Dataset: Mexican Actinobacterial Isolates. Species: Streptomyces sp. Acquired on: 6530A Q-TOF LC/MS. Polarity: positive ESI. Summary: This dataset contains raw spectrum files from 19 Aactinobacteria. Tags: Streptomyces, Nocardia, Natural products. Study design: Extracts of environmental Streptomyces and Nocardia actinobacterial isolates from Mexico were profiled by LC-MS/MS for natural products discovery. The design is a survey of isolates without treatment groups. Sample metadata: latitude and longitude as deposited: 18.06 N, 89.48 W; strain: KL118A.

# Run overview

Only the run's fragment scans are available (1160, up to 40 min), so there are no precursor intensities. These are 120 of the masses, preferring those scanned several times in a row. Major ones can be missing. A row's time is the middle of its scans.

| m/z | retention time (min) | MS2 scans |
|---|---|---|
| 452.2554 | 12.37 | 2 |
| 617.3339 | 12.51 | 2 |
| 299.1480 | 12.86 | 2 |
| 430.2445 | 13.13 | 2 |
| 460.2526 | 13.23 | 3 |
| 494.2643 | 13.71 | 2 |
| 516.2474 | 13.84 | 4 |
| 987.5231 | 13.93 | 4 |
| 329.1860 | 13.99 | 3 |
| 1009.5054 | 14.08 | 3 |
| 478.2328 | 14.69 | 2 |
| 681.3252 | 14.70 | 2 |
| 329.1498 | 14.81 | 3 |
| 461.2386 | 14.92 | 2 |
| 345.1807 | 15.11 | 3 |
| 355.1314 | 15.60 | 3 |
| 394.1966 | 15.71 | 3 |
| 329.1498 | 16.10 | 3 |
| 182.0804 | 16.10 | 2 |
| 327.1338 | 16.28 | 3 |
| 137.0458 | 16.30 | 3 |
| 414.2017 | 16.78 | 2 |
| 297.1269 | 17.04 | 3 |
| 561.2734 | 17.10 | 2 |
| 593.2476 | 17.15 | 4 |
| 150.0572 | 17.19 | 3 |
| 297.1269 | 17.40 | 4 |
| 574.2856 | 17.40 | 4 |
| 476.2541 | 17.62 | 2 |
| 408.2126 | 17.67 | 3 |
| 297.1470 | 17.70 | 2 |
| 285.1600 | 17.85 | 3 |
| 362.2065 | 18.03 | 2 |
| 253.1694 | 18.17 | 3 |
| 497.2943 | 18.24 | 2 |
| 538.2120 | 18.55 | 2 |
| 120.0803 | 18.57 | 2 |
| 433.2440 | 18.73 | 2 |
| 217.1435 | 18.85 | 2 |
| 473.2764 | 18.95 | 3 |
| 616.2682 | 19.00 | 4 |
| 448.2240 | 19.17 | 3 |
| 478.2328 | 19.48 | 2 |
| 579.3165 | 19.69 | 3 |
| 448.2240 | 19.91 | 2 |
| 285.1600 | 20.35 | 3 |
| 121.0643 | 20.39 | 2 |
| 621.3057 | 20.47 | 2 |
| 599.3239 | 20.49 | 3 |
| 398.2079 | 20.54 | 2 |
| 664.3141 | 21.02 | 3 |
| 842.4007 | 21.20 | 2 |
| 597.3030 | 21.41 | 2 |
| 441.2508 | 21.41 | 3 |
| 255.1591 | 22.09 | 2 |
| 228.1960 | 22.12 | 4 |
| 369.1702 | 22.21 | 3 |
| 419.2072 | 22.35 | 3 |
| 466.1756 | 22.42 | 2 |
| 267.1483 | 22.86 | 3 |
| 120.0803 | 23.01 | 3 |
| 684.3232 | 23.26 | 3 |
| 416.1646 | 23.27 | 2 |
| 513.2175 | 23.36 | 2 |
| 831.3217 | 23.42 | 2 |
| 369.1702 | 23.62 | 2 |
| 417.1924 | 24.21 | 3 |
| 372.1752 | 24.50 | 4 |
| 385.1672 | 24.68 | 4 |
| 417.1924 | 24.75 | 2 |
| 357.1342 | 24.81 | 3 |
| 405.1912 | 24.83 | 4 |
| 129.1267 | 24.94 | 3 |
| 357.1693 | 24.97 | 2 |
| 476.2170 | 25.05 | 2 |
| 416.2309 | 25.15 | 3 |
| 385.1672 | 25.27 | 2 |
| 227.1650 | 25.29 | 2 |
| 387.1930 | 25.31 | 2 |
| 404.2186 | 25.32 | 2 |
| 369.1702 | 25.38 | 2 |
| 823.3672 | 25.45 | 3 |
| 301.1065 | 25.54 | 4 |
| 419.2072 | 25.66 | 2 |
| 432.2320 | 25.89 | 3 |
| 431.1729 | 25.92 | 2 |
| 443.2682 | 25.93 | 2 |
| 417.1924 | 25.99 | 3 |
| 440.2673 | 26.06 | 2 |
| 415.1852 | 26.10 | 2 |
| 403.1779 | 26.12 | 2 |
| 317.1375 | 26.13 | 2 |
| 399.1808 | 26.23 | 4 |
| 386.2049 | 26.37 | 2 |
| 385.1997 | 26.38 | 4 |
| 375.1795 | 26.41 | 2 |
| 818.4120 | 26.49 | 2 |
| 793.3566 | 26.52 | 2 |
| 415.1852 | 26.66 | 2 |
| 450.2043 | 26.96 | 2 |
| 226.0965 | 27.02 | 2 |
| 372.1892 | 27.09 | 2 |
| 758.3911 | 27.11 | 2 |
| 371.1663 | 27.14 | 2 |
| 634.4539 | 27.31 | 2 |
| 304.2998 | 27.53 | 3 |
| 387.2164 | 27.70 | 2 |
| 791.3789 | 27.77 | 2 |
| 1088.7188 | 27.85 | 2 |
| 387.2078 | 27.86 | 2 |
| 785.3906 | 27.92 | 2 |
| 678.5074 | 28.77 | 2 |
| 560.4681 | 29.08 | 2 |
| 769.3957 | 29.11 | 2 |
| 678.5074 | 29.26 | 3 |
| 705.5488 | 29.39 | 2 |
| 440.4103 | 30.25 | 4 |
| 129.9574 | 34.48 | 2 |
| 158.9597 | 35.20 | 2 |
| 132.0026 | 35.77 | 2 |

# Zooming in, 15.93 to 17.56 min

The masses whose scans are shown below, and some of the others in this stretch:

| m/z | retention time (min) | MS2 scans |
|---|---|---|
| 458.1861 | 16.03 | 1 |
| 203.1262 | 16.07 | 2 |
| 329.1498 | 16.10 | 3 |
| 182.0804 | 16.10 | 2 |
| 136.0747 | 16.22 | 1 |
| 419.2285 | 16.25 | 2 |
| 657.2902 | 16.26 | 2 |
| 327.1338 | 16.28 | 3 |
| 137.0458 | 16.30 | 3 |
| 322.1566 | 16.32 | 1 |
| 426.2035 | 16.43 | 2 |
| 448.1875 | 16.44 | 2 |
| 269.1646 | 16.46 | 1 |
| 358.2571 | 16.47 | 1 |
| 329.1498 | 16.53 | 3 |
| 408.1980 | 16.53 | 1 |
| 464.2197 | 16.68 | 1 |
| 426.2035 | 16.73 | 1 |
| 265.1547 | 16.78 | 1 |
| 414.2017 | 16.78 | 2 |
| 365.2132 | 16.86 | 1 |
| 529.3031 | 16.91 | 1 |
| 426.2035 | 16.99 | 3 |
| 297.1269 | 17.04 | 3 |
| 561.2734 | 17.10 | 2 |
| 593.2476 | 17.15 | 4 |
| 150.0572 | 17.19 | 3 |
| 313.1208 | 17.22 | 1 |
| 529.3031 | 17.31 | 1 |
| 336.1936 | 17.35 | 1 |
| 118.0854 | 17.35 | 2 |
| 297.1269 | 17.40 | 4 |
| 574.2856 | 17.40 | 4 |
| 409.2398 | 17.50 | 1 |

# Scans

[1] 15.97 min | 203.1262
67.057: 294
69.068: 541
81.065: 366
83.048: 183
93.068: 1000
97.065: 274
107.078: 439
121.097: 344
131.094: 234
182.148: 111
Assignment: Composition C10H19O4+; not identified further. This scan alone may not settle the call. Some main peaks are unassigned, so the spectrum may be mixed.

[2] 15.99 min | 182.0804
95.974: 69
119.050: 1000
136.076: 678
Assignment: C9H12NO3+; most likely C9H11NO3 as [M+H]+. No structure assigned. Confidence 0.86.
Annotated peaks:
  119.050 C8H7O+ loss of CH5NO2
  136.076 C8H10NO+ loss of CH2O2

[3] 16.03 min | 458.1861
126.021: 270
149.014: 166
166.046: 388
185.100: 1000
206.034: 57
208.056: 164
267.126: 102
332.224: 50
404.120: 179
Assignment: Formula candidates: C21H32NO8S+ 0.10.

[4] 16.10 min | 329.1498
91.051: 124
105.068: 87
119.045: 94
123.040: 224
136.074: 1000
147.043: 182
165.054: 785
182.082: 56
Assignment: C18H21N2O4+; most likely C18H20N2O4 as [M+H]+. No structure assigned. Confidence 0.89. Likely class: Carboxylic acids and derivatives.
Annotated peaks:
  91.051 C2H7N2O2+
  119.045 C3H7N2O3+
  123.040 C2H7N2O4+
  136.074 C8H10NO+ loss of C10H11NO3
  147.043 C9H7O2+ loss of C9H14N2O2
  165.054 C9H9O3+ loss of C9H12N2O
  182.082 C9H12NO3+ loss of C9H9NO

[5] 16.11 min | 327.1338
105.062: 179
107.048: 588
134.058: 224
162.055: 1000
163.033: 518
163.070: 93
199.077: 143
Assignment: Tentative composition C18H19N2O4+. Confidence 0.51.
Annotated peaks:
  107.048 C7H7O+
  162.055 C9H8NO2+ loss of C9H11NO2
  163.070 C5H11N2O4+ loss of C13H8
  199.077 C13H11O2+ loss of C5H8N2O2

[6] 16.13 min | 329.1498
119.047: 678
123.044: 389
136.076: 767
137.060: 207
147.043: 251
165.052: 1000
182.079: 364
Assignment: C18H21N2O4+; most likely C18H20N2O4 as [M+H]+. No structure assigned. Confidence 0.88.
Annotated peaks:
  119.047 C3H7N2O3+
  123.044 C7H7O2+
  136.076 C8H10NO+ loss of C10H11NO3
  137.060 C8H9O2+ loss of C10H12N2O2
  147.043 C9H7O2+ loss of C9H14N2O2
  182.079 C9H12NO3+ loss of C9H9NO

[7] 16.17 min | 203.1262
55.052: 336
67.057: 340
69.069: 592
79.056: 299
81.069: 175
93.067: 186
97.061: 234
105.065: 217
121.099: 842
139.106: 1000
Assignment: Tentative composition C10H19O4+. This scan alone may not settle the call. Some main peaks are unassigned, so the spectrum may be mixed.

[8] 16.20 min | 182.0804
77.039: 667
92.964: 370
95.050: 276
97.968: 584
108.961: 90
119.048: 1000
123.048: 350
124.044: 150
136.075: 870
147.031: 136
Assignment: C9H12NO3+; most likely C9H11NO3 as [M+H]+. No structure assigned. Confidence 0.98.
Annotated peaks:
  77.039 C6H5+ loss of C3H7NO3
  95.050 C6H7O+ loss of C3H5NO2
  119.048 C8H7O+ loss of CH5NO2
  136.075 C8H10NO+ loss of CH2O2
Chance of each structure for C9H11NO3 [M+H]+:
  Tyrosine, NC(Cc1ccc(O)cc1)C(=O)O (0.34)
  o-Tyrosine, NC(Cc1ccccc1O)C(=O)O (0.04)
  other (0.62)

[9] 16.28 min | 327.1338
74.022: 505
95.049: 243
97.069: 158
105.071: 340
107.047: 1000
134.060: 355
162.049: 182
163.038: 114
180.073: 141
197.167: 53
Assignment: Tentative composition C18H19N2O4+. Confidence 0.66.
Annotated peaks:
  74.022 C2H4NO2+
  95.049 C6H7O+
  105.071 C8H9+
  107.047 C7H7O+
  134.060 C8H8NO+ loss of C10H11NO3
  163.038 C9H7O3+ loss of C9H12N2O
Chance of each structure for C18H18N2O4 [M+H]+:
  O=C1NC(Cc2ccc(O)cc2)C(=O)NC1Cc1ccc(O)cc1 (0.16)
  other (0.84)

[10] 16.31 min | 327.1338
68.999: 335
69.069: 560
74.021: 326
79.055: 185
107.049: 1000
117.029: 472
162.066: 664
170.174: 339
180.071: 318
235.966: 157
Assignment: C18H19N2O4+; most likely C18H18N2O4 as [M+H]+. No structure assigned. This scan alone may not settle the call. Confidence 0.77.
Annotated peaks:
  69.069 C5H9+
  79.055 C6H7+
  107.049 C7H7O+
  117.029 C3H5N2O3+
Chance of each structure for C18H18N2O4 [M+H]+:
  O=C1NC(Cc2ccc(O)cc2)C(=O)NC1Cc1ccc(O)cc1 (0.16)
  other (0.84)

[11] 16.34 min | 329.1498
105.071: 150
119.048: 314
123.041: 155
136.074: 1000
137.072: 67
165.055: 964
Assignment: C18H21N2O4+; most likely C18H20N2O4 as [M+H]+. No structure assigned. Confidence 0.88.
Annotated peaks:
  105.071 C8H9+
  119.048 C8H7O+
  123.041 C2H7N2O4+
  136.074 C8H10NO+ loss of C10H11NO3
  137.072 C7H9N2O+ loss of C11H12O3
  165.055 C9H9O3+ loss of C9H12N2O

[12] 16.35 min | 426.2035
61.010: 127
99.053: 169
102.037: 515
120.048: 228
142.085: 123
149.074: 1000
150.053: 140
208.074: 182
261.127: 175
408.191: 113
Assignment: Mass differences fit H2O to 408.191.

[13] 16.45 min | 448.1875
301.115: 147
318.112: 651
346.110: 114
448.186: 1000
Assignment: Tentative composition C25H26N3O5+. Confidence 0.61.
Annotated peaks:
  301.115 C16H17N2O4+ loss of C9H9NO
  448.186 C25H26N3O5+ precursor
Chance of each structure for C25H25N3O5 [M+H]+:
  COc1ccc(-c2cc(C(N)=O)c3[nH]c4ccc(ON5CCOCC5)cc4c3c2)cc1OC (0.28)
  other (0.72)

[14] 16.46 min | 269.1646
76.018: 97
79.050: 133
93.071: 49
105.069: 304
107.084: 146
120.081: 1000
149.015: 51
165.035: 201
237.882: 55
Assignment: C17H21N2O+; most likely C17H20N2O as [M+H]+. No structure assigned. Confidence 0.74.
Annotated peaks:
  93.071 C7H9+ loss of C10H12N2O
  105.069 C8H9+ loss of C9H12N2O
  107.084 C8H11+ loss of C9H10N2O
  120.081 C8H10N+ loss of C9H11NO

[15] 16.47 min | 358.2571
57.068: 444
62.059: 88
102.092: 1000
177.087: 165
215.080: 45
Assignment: Fragments with one fitting formula: 62.059 C2H8NO+, 57.068 C4H9+.

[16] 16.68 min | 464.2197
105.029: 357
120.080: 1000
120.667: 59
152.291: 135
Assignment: Tentative composition C26H30N3O5+. Confidence 0.60.
Annotated peaks:
  105.029 C2H5N2O3+
  120.080 C8H10N+
Chance of each structure for C26H26N2O5 [M+NH4]+:
  COC(=O)C(Cc1ccc(OC(=O)c2ccccc2)cc1)NC(=O)C(N)Cc1ccccc1 (0.15)
  other (0.85)

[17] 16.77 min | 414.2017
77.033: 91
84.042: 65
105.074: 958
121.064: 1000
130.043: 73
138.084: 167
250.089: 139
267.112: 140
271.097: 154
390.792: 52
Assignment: C22H28N3O5+; most likely C22H27N3O5 as [M+H]+. No structure assigned. This scan alone may not settle the call. Confidence 0.87.
Annotated peaks:
  121.064 C8H9O+
  267.112 C16H15N2O2+ loss of C6H13NO3
  271.097 C16H15O4+ loss of C6H13N3O

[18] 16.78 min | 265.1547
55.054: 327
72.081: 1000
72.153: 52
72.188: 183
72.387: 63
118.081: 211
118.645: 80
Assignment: Tentatively Valylphenylalanine, CC(C)C(N)C(=O)NC(Cc1ccccc1)C(=O)O or a related isomer (C14H20N2O3, [M+H]+). Confidence 0.65.
Annotated peaks:
  55.054 C4H7+
  72.081 C4H10N+ loss of C10H11NO3

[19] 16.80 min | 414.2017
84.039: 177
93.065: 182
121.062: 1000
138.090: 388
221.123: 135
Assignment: C22H28N3O5+; most likely C22H27N3O5 as [M+H]+. No structure assigned. Confidence 0.84.
Annotated peaks:
  93.065 C2H9N2O2+
  121.062 C3H9N2O3+
  138.090 C8H12NO+

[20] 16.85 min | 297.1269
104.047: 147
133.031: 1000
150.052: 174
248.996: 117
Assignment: Tentative composition C14H21N2O3S+. Confidence 0.51.
Annotated peaks:
  133.031 C5H9O2S+ loss of C9H12N2O

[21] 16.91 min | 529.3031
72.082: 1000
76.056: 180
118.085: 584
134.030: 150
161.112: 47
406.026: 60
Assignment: Fragments with one fitting formula: 118.085 C5H12NO2+, 72.082 C4H10N+.

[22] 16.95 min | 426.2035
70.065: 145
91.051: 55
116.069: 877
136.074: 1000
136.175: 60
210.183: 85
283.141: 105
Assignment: [M+H]+ of C23H27N3O5; probably Phe-Tyr-Pro, NC(Cc1ccccc1)C(=O)NC(Cc1ccc(O)cc1)C(=O)N1CCCC1C(=O)O or a near isomer. Confidence 0.73.
Annotated peaks:
  70.065 C4H8N+
  91.051 C2H7N2O2+
  116.069 C5H10NO2+
  136.074 C8H10NO+

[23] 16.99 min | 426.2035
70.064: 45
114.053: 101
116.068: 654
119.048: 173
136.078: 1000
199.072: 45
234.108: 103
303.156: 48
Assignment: Composition C23H28N3O5+; not identified further. This scan alone may not settle the call.

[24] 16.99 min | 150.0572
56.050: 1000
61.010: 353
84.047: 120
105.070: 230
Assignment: [M+H]+ of C5H11NO2S; best candidate, uncertain: Methionine, CSCCC(N)C(=O)O. Confidence 0.67.
Annotated peaks:
  56.050 C3H6N+ loss of C2H6O2S
  61.010 C2H5S+ loss of C3H7NO2
Chance of each structure for C5H11NO2S [M+H]+:
  Methionine, CSCCC(N)C(=O)O (0.67)
  other (0.33)

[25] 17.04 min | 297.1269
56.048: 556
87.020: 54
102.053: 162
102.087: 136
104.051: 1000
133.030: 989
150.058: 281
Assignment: C14H21N2O3S+; most likely C14H20N2O3S as [M+H]+. No structure assigned. Confidence 0.98.
Annotated peaks:
  56.048 C3H6N+
  87.020 C2H3N2O2+
  104.051 C7H6N+ loss of C7H15NO3S
  150.058 C5H12NO2S+ loss of C9H9NO
Chance of each structure for C14H20N2O3S [M+H]+:
  phenethylcarbamoylmethionine, CSCCC(NC(=O)NCCc1ccccc1)C(=O)O (0.12)
  other (0.88)

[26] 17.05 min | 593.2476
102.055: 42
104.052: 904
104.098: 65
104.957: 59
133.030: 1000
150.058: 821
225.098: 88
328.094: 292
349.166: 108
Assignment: Level 4: C33H34F2N2O6 | [M+H]+.
Annotated peaks:
  102.055 C4H8NO2+
  104.052 C4H7FNO+
  150.058 C5H9FNO3+

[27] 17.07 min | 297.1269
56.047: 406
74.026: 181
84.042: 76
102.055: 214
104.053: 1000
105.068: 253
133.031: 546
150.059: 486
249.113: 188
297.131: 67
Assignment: C14H21N2O3S+; most likely C14H20N2O3S as [M+H]+. No structure assigned. Confidence 0.96. Likely class: Carboxylic acids and derivatives.
Annotated peaks:
  102.055 C4H8NO2+ loss of C10H13NOS
  104.053 C4H10NS+ loss of C10H11NO3
  105.068 C8H9+ loss of C6H12N2O3S
  133.031 C5H9O2S+ loss of C9H12N2O
  150.059 C5H12NO2S+ loss of C9H9NO
Chance of each structure for C14H20N2O3S [M+H]+:
  phenethylcarbamoylmethionine, CSCCC(NC(=O)NCCc1ccccc1)C(=O)O (0.12)
  other (0.88)

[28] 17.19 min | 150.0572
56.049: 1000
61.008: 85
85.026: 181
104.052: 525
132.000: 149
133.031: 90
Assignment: Formula C5H11NO2S, ion [M+H]+. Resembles Methionine (CSCCC(N)C(=O)O) but not peak for peak; possibly an isomer.
Annotated peaks:
  56.049 C3H6N+ loss of C2H6O2S
  104.052 C4H10NS+ loss of CH2O2
  133.031 C5H9O2S+ loss of NH3

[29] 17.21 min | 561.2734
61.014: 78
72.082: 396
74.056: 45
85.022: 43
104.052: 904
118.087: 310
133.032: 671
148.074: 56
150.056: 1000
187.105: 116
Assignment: Fragments with one fitting formula: 118.087 C5H12NO2+, 72.082 C4H10N+.

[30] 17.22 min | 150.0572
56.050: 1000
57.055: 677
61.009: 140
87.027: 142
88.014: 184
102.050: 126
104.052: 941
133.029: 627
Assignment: Mass differences fit NH3 to 133.029, CH2O2 to 104.052. Fragments with one fitting formula: 56.050 C3H6N+.

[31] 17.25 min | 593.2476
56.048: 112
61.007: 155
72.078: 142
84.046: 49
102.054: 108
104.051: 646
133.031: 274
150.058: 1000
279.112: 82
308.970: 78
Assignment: Fragments with one fitting formula: 102.054 C4H8NO2+, 56.048 C3H6N+.

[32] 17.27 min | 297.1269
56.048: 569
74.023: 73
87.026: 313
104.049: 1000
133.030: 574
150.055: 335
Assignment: C14H21N2O3S+; most likely C14H20N2O3S as [M+H]+. No structure assigned. Confidence 0.97.
Annotated peaks:
  56.048 C3H6N+
  74.023 C2H4NO2+
  87.026 C4H7S+
  104.049 C7H6N+ loss of C7H15NO3S
  150.055 C8H8NO2+ loss of C6H13NOS
Chance of each structure for C14H20N2O3S [M+H]+:
  phenethylcarbamoylmethionine, CSCCC(NC(=O)NCCc1ccccc1)C(=O)O (0.12)
  other (0.88)

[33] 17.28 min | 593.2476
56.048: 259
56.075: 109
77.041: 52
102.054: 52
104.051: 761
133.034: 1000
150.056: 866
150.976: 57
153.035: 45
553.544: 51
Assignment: Fragments with one fitting formula: 102.054 C4H8NO2+, 56.048 C3H6N+.

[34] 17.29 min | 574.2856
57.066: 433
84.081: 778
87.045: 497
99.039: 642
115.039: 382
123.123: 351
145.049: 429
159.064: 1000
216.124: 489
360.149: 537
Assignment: Tentative composition C27H44NO12+. This scan alone may not settle the call. Confidence 0.72.
Annotated peaks:
  84.081 C5H10N+
  87.045 C4H7O2+
  115.039 C5H7O3+
  145.049 C6H9O4+
  159.064 C7H11O4+
  216.124 C10H18NO4+
  360.149 C12H26NO11+

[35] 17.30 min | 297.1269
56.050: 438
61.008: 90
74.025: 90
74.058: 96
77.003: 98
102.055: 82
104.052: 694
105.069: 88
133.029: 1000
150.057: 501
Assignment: C14H21N2O3S+; most likely C14H20N2O3S as [M+H]+. No structure assigned. Confidence 0.97. Likely class: Carboxylic acids and derivatives.
Annotated peaks:
  56.050 C3H6N+
  74.025 C2H4NO2+
  74.058 C3H8NO+
  102.055 C4H8NO2+ loss of C10H13NOS
  104.052 C4H10NS+ loss of C10H11NO3
  105.069 C8H9+ loss of C6H12N2O3S
  133.029 C8H5O2+ loss of C6H16N2OS
  150.057 C5H12NO2S+ loss of C9H9NO
Chance of each structure for C14H20N2O3S [M+H]+:
  phenethylcarbamoylmethionine, CSCCC(NC(=O)NCCc1ccccc1)C(=O)O (0.12)
  other (0.88)

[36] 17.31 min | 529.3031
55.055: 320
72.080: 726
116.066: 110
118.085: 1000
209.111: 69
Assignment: Fragments with one fitting formula: 118.085 C5H12NO2+, 72.080 C4H10N+, 55.055 C4H7+.

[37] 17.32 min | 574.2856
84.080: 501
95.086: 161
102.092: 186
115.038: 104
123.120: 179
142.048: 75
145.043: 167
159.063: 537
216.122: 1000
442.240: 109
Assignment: Tentative composition C27H44NO12+. This scan alone may not settle the call. Confidence 0.72.
Annotated peaks:
  84.080 C5H10N+
  95.086 C7H11+
  102.092 C5H12NO+
  115.038 C5H7O3+
  142.048 C6H8NO3+
  159.063 C7H11O4+
  216.122 C10H18NO4+
  442.240 C22H36NO8+ loss of C5H8O4

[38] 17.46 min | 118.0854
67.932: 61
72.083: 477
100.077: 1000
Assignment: Composition C5H12NO2+; not identified further. Confidence 0.97.
Annotated peaks:
  100.077 C5H10NO+ loss of H2O

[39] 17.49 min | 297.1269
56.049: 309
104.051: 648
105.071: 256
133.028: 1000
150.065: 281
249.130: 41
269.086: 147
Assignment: C14H21N2O3S+; most likely C14H20N2O3S as [M+H]+. No structure assigned. Confidence 0.93.
Annotated peaks:
  56.049 C3H6N+
  105.071 C8H9+ loss of C6H12N2O3S
  133.028 C8H5O2+ loss of C6H16N2OS
Chance of each structure for C14H20N2O3S [M+H]+:
  phenethylcarbamoylmethionine, CSCCC(NC(=O)NCCc1ccccc1)C(=O)O (0.09)
  CSCCC(NC(=O)NC(C)c1ccccc1)C(=O)O (0.04)
  H-Met-Phe-OH, CSCCC(N)C(=O)NC(Cc1ccccc1)C(=O)O (0.04)
  other (0.83)

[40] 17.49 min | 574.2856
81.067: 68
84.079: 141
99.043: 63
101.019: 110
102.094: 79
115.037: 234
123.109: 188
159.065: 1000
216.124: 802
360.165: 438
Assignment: Tentative composition C27H44NO12+. Confidence 0.78.
Annotated peaks:
  84.079 C5H10N+
  99.043 C5H7O2+
  115.037 C5H7O3+
  159.065 C7H11O4+
  216.124 C10H18NO4+
  360.165 C16H26NO8+

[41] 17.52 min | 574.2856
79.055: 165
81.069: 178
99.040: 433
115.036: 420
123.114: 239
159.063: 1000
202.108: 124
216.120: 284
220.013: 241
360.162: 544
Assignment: Tentative composition C27H44NO12+. Confidence 0.78.
Annotated peaks:
  79.055 C6H7+
  81.069 C6H9+
  159.063 C7H11O4+
  202.108 C9H16NO4+

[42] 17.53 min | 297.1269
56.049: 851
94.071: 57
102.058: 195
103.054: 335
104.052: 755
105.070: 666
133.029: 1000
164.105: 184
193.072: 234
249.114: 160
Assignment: C14H21N2O3S+; most likely C14H20N2O3S as [M+H]+. No structure assigned. Confidence 0.93.
Annotated peaks:
  56.049 C3H6N+
  103.054 C8H7+ loss of C6H14N2O3S
  104.052 C4H10NS+ loss of C10H11NO3
  105.070 C8H9+ loss of C6H12N2O3S
  133.029 C8H5O2+ loss of C6H16N2OS
  164.105 C10H14NO+ loss of C4H7NO2S
Chance of each structure for C14H20N2O3S [M+H]+:
  phenethylcarbamoylmethionine, CSCCC(NC(=O)NCCc1ccccc1)C(=O)O (0.09)
  CSCCC(NC(=O)NC(C)c1ccccc1)C(=O)O (0.04)
  H-Met-Phe-OH, CSCCC(N)C(=O)NC(Cc1ccccc1)C(=O)O (0.04)
  other (0.83)

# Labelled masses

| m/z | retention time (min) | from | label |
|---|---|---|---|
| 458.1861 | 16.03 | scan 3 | no label |
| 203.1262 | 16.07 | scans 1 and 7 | probably C10H19O4+ (the spectrum may be mixed) |
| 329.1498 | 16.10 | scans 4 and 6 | probably C18H20N2O4 [M+H]+ |
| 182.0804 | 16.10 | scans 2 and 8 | probably C9H11NO3 [M+H]+ |
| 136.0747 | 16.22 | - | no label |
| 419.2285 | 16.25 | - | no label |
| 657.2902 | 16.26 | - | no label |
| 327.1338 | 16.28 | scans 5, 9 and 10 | probably C18H18N2O4 [M+H]+ |
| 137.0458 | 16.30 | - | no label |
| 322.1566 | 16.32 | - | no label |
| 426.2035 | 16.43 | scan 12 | no label |
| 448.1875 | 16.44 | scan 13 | tentatively C25H26N3O5+ |
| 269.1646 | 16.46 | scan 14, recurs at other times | probably C17H20N2O [M+H]+ (perhaps background, or a peak's tail) |
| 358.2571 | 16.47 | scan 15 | no label |
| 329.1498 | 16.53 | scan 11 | probably C18H20N2O4 [M+H]+ |
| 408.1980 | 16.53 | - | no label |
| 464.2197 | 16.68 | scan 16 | tentatively C26H30N3O5+ |
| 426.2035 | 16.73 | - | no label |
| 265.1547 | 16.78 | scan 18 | tentatively Valylphenylalanine or an isomer, C14H20N2O3 [M+H]+ |
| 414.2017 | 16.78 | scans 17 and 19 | probably C22H27N3O5 [M+H]+ |
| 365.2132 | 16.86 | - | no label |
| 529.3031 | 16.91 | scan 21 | no label |
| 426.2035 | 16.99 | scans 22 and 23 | likely Phe-Tyr-Pro or an isomer, C23H27N3O5 [M+H]+ |
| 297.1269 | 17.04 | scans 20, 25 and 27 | probably C14H20N2O3S [M+H]+ |
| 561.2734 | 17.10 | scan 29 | no label |
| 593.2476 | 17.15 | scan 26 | probably C33H34F2N2O6 [M+H]+ |
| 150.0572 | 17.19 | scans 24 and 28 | tentatively Methionine, C5H11NO2S [M+H]+ |
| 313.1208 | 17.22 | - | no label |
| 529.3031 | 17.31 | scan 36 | no label |
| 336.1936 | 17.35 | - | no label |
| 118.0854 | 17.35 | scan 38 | C5H12NO2+ |
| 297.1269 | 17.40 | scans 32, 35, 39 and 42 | probably C14H20N2O3S [M+H]+ |
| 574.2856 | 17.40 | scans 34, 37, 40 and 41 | tentatively C27H44NO12+ |
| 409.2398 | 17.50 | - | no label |